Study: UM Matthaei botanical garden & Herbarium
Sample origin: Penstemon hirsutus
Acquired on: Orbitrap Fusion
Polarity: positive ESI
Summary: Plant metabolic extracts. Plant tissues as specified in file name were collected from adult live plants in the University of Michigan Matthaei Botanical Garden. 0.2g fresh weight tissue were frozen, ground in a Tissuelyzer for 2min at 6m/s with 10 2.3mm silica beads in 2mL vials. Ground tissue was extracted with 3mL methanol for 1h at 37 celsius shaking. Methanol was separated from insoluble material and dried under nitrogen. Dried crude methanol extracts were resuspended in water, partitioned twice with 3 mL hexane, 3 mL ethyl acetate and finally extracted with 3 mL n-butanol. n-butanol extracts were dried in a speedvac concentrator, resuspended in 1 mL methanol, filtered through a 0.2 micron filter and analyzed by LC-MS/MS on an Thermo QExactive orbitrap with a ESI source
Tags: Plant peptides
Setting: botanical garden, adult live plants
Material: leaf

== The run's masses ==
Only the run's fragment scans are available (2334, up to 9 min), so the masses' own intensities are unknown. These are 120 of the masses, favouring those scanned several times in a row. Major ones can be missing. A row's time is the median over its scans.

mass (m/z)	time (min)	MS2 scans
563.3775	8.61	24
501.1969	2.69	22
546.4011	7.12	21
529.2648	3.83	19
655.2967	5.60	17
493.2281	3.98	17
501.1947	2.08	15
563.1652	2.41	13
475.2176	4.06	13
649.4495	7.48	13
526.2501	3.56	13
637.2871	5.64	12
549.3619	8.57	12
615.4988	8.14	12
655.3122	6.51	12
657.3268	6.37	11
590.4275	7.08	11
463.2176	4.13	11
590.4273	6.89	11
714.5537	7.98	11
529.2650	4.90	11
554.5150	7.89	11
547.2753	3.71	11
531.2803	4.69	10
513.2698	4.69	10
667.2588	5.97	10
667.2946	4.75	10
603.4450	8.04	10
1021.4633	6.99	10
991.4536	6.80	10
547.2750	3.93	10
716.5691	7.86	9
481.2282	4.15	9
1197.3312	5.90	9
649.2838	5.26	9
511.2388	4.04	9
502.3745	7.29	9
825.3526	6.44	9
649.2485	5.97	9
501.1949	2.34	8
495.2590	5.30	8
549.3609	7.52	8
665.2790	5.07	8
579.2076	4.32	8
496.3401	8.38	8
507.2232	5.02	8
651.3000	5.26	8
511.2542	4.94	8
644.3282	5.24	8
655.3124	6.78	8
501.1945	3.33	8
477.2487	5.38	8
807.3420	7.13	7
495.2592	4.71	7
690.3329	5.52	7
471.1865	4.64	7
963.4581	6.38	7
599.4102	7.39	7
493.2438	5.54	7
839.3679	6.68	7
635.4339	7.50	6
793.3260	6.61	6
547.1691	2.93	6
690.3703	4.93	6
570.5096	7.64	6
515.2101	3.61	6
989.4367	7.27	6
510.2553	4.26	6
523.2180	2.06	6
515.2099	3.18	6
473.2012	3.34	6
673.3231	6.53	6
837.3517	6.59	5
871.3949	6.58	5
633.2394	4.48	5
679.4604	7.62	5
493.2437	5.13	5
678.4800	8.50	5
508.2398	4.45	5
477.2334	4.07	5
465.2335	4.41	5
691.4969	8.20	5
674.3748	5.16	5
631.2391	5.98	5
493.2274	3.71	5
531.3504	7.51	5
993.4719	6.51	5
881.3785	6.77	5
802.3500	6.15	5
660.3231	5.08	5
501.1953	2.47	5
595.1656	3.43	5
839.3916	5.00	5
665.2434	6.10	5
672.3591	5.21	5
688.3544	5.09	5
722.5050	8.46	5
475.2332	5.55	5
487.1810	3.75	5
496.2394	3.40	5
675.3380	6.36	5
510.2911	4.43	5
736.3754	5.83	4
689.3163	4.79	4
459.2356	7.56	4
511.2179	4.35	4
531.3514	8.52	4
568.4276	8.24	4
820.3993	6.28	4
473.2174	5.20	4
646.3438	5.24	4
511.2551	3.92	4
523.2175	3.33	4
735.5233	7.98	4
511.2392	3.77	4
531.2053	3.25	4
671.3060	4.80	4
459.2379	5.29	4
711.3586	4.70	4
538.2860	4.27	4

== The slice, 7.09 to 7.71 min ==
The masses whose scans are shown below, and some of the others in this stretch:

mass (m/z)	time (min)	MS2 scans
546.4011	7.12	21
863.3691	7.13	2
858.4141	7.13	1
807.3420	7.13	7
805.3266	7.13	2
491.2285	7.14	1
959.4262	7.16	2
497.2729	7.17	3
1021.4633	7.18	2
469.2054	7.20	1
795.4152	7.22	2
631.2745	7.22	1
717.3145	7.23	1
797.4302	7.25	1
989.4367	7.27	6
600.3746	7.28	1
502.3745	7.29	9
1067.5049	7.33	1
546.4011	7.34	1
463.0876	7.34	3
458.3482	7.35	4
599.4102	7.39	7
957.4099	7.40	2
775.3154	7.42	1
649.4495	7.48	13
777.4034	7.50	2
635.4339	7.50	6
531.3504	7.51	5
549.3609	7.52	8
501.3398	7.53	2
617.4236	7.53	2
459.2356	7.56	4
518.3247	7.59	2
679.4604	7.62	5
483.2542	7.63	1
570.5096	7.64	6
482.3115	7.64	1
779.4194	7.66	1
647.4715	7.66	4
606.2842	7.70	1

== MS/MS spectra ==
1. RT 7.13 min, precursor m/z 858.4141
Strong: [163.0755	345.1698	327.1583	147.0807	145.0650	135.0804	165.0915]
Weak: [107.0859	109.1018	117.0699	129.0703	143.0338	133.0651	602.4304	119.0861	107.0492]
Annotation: Fragments with one fitting formula: 129.0703 C10H9+, 117.0699 C9H9+, 109.1018 C8H13+, 107.0859 C8H11+.

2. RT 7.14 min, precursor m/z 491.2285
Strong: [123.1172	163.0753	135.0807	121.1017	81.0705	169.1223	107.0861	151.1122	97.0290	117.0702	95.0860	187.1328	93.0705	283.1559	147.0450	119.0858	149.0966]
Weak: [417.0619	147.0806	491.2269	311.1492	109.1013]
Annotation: Tentative composition C26H35O9+. Confidence 0.82.
Fragment ions:
  491.2269 precursor
  311.1492 C16H23O6+ (C10H12O3 lost)
  187.1328 C10H19O3+
  169.1223 C10H17O2+
  151.1122 C10H15O+
  147.0450 C9H7O2+
  123.1172 C9H15+
  119.0858 C9H11+
  117.0702 C9H9+
  109.1013 C8H13+
  107.0861 C8H11+
  97.0290 C5H5O2+
  95.0860 C7H11+
  93.0705 C7H9+
  81.0705 C6H9+

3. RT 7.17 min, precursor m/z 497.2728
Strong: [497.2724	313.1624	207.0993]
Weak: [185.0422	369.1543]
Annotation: Ranked ion formulas (unconfirmed): C24H42NaO9+, score 0.42.

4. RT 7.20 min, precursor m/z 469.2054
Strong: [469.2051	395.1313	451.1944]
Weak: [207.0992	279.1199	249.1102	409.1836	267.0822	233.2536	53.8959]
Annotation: C21H34NaO10+; most likely C21H34O10 as [M+Na]+. No structure assigned. Confidence 0.83.
Fragment ions:
  469.2051 precursor
  451.1944 C21H32NaO9+ (H2O lost)
  409.1836 C19H30NaO8+ (C2H4O2 lost)
  395.1313 C17H24NaO9+ (C4H10O lost)
  279.1199 C13H20NaO5+ (C8H14O5 lost)
  249.1102 C12H18NaO4+
  207.0992 C10H16NaO3+

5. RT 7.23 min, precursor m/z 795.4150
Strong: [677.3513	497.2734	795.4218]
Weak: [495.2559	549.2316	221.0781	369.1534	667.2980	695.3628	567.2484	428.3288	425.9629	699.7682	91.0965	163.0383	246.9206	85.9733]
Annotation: Tentative composition C39H64NaO15+. Another ion of the same compound would help confirm this. Confidence 0.64.
Fragment ions:
  795.4218 precursor
  549.2316 C26H38NaO11+
  495.2559 C24H40NaO9+
  221.0781 C10H14NaO4+

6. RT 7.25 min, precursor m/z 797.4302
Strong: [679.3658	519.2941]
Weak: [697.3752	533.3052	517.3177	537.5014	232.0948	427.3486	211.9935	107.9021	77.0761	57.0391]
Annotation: Tentative composition C48H61O10+. Another ion of the same compound would help confirm this. Confidence 0.56.
Fragment ions:
  697.3752 C43H53O8+ (C5H8O2 lost)
  679.3658 C43H51O7+ (C5H10O3 lost)
  533.3052 C37H41O3+
  519.2941 C29H43O8+
  517.3177 C30H45O7+

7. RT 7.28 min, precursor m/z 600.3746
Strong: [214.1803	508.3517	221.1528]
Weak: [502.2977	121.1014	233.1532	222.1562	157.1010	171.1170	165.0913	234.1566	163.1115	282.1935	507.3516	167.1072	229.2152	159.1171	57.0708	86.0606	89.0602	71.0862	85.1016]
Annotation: Fragments with one fitting formula: 157.1010 C12H13+.

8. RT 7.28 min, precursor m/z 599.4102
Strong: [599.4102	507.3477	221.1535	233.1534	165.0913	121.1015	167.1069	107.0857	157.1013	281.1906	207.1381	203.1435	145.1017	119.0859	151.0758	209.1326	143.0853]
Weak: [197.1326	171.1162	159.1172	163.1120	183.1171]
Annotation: The ion is C40H55O4+. Confidence 0.99. Class: Prenol lipids.
Fragment ions:
  599.4102 precursor
  507.3477 C33H47O4+ (C7H8 lost)
  281.1906 C20H25O+
  233.1534 C15H21O2+
  221.1535 C14H21O2+
  209.1326 C16H17+
  207.1381 C13H19O2+
  203.1435 C14H19O+
  197.1326 C15H17+
  183.1171 C14H15+
  171.1162 C13H15+
  163.1120 C11H15O+
  159.1172 C12H15+
  157.1013 C12H13+
  151.0758 C9H11O2+
  145.1017 C11H13+
  143.0853 C11H11+
  119.0859 C9H11+
  107.0857 C8H11+

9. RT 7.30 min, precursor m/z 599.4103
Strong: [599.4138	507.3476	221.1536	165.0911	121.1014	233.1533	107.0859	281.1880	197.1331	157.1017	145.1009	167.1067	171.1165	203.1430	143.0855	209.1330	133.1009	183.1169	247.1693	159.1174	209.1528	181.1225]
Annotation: The ion is C40H55O4+. Confidence 0.99. Class: Prenol lipids.
Fragment ions:
  599.4138 precursor
  507.3476 C33H47O4+ (C7H8 lost)
  247.1693 C16H23O2+
  233.1533 C15H21O2+
  221.1536 C14H21O2+
  209.1528 C13H21O2+
  209.1330 C16H17+
  203.1430 C14H19O+
  197.1331 C15H17+
  183.1169 C14H15+
  181.1225 C11H17O2+
  171.1165 C13H15+
  159.1174 C12H15+
  157.1017 C12H13+
  145.1009 C11H13+
  143.0855 C11H11+
  133.1009 C10H13+
  107.0859 C8H11+

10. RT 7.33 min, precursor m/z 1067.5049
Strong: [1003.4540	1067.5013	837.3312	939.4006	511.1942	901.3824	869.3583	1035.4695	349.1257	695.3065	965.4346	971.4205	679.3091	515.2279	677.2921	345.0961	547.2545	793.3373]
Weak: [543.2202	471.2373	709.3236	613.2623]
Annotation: Tentative composition C51H80NaO22+. Another ion of the same compound would help confirm this.

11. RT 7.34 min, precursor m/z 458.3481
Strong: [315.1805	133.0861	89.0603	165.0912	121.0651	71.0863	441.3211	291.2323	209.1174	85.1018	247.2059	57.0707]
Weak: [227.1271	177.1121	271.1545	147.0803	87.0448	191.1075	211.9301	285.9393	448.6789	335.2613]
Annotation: C25H48NO6+; most likely C25H44O6 as [M+NH4]+. No structure assigned. Confidence 0.98. Class: Benzene and substituted derivatives.
Fragment ions:
  441.3211 C25H45O6+ (NH3 lost)
  315.1805 C16H27O6+ (C9H21N lost)
  271.1545 C14H23O5+ (C11H25NO lost)
  247.2059 C17H27O+
  227.1271 C12H19O4+
  209.1174 C12H17O3+
  121.0651 C8H9O+
  85.1018 C6H13+
  71.0863 C5H11+
  57.0707 C4H9+
Ranked candidates for C25H44O6 [M+NH4]+:
  CCCCCCC(C)(C)c1ccc(OCCOCCOCCOCCOCCO)cc1 (28%)
  CCCCCCCCCc1ccc(OCCOCCOCCOCCOCCO)cc1 (14%)
  none of these (58%)

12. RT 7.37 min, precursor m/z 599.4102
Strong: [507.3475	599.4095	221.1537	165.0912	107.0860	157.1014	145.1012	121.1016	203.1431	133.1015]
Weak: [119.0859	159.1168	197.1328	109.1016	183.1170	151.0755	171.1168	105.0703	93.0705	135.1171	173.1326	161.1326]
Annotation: The ion is C40H55O4+. Confidence 0.99. Class: Prenol lipids.
Fragment ions:
  599.4095 precursor
  507.3475 C33H47O4+ (C7H8 lost)
  221.1537 C14H21O2+
  203.1431 C14H19O+
  197.1328 C15H17+
  183.1170 C14H15+
  173.1326 C13H17+
  171.1168 C13H15+
  161.1326 C12H17+
  159.1168 C12H15+
  157.1014 C12H13+
  151.0755 C9H11O2+
  145.1012 C11H13+
  135.1171 C10H15+
  133.1015 C10H13+
  119.0859 C9H11+
  109.1016 C8H13+
  107.0860 C8H11+
  105.0703 C8H9+
  93.0705 C7H9+

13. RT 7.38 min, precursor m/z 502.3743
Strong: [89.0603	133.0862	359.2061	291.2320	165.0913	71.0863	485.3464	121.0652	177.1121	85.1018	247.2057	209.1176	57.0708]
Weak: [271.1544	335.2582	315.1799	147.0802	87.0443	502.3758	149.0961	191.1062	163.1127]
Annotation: C27H52NO7+; most likely C27H48O7 as [M+NH4]+. No structure assigned. Confidence 0.98. Class: Benzene and substituted derivatives.
Fragment ions:
  502.3758 precursor
  485.3464 C27H49O7+ (NH3 lost)
  359.2061 C18H31O7+ (C9H21N lost)
  315.1799 C16H27O6+ (C11H25NO lost)
  271.1544 C14H23O5+
  247.2057 C17H27O+
  209.1176 C12H17O3+
  191.1062 C12H15O2+
  163.1127 C11H15O+
  121.0652 C8H9O+
  87.0443 C4H7O2+
  85.1018 C6H13+
  71.0863 C5H11+
  57.0708 C4H9+
Ranked candidates for C27H48O7 [M+NH4]+:
  CCCCCCC(C)(C)c1ccc(OCCOCCOCCOCCOCCOCCO)cc1 (21%)
  CCCCCCCCCc1ccc(OCCOCCOCCOCCOCCOCCO)cc1 (14%)
  none of these (65%)

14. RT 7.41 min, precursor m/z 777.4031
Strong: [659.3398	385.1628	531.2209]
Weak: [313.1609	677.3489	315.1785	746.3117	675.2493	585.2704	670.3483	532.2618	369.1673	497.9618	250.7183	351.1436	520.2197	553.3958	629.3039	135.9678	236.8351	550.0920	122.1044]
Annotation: Tentative composition C39H62NaO14+. Confidence 0.68.
Fragment ions:
  677.3489 C34H54NaO12+ (C5H8O2 lost)
  585.2704 C30H42NaO10+ (C9H20O4 lost)
  553.3958 C28H57O10+
  531.2209 C26H36NaO10+
  385.1628 C20H26NaO6+
  369.1673 C20H26NaO5+
  315.1785 C14H28NaO6+
  313.1609 C14H26NaO6+

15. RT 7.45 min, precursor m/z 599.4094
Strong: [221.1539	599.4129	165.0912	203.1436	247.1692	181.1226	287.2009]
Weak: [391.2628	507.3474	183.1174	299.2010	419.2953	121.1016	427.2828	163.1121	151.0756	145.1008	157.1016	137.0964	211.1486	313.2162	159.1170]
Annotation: Tentative composition C40H55O4+. Confidence 0.76. Class: Prenol lipids.
Fragment ions:
  599.4129 precursor
  507.3474 C33H47O4+ (C7H8 lost)
  427.2828 C27H39O4+ (C13H16 lost)
  419.2953 C29H39O2+ (C11H16O2 lost)
  391.2628 C27H35O2+
  313.2162 C21H29O2+
  299.2010 C20H27O2+
  287.2009 C19H27O2+
  247.1692 C16H23O2+
  221.1539 C14H21O2+
  211.1486 C16H19+
  203.1436 C14H19O+
  183.1174 C14H15+
  181.1226 C11H17O2+
  163.1121 C11H15O+
  159.1170 C12H15+
  157.1016 C12H13+
  151.0756 C9H11O2+
  145.1008 C11H13+
  137.0964 C9H13O+

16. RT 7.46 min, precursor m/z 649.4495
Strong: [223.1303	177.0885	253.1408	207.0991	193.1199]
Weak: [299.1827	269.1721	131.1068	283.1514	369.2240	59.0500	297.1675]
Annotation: Fragments with one fitting formula: 131.1068 C7H15O2+. Ranked ion formulas (unconfirmed): C32H66NaO11+, score 0.17.

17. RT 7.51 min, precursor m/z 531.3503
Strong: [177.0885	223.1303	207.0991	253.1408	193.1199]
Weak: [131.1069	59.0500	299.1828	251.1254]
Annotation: Ranked ion formulas (unconfirmed): C26H52NaO9+, score 0.31.

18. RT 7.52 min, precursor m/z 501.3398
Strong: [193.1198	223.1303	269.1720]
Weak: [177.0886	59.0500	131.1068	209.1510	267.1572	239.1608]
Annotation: Ranked ion formulas (unconfirmed): C25H50NaO8+, score 0.26.

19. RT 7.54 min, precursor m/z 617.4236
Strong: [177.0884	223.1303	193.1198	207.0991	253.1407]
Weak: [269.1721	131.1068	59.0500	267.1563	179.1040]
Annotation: Fragments with one fitting formula: 131.1068 C7H15O2+, 59.0500 C3H7O+.

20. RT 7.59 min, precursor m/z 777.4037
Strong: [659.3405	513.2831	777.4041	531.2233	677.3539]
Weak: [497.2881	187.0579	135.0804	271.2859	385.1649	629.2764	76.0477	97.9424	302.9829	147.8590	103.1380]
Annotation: Tentative composition C39H62NaO14+. Confidence 0.71.
Fragment ions:
  777.4041 precursor
  531.2233 C26H36NaO10+

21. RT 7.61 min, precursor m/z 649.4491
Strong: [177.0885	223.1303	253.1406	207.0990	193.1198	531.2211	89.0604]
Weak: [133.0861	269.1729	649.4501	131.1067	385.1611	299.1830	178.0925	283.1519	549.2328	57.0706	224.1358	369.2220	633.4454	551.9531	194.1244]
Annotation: Tentative composition C32H66NaO11+. Another ion of the same compound would help confirm this. Confidence 0.58.
Fragment ions:
  649.4501 precursor
  299.1830 C14H28NaO5+
  269.1729 C13H26NaO4+
  133.0861 C6H13O3+
  131.1067 C7H15O2+
  89.0604 C4H9O2+

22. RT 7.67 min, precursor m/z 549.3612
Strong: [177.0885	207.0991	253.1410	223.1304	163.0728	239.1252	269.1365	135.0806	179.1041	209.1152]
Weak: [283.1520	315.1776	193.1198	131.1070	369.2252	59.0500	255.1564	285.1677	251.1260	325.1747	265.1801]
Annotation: Fragments with one fitting formula: 131.1070 C7H15O2+.

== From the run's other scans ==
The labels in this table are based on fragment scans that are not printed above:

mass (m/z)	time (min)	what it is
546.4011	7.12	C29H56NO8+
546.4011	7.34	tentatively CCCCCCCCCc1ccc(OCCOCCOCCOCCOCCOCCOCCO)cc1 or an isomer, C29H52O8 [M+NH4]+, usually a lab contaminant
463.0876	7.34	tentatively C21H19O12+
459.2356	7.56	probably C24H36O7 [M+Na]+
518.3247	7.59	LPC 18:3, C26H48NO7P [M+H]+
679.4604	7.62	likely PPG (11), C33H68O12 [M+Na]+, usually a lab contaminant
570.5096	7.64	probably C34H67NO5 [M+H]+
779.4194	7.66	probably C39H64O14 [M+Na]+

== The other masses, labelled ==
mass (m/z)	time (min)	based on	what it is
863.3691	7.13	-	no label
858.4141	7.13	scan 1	no label
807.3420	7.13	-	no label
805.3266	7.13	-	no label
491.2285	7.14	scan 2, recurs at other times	tentatively C26H35O9+ (perhaps background, or a peak's tail)
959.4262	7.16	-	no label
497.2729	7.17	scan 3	no label
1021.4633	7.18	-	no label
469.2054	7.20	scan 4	probably C21H34O10 [M+Na]+
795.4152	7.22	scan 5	tentatively C39H64NaO15+
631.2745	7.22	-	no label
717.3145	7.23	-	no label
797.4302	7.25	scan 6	tentatively C48H61O10+
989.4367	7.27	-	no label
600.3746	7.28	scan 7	no label
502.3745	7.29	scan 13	probably C27H48O7 [M+NH4]+
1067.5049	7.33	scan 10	tentatively C51H80NaO22+
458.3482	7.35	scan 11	probably C25H44O6 [M+NH4]+
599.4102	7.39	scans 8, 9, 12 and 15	C40H55O4+
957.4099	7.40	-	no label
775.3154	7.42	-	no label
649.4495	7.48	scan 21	tentatively C32H66NaO11+
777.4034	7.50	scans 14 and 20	tentatively C39H62NaO14+
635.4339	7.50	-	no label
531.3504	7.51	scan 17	no label
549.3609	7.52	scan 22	no label
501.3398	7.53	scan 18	no label
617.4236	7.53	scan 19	no label
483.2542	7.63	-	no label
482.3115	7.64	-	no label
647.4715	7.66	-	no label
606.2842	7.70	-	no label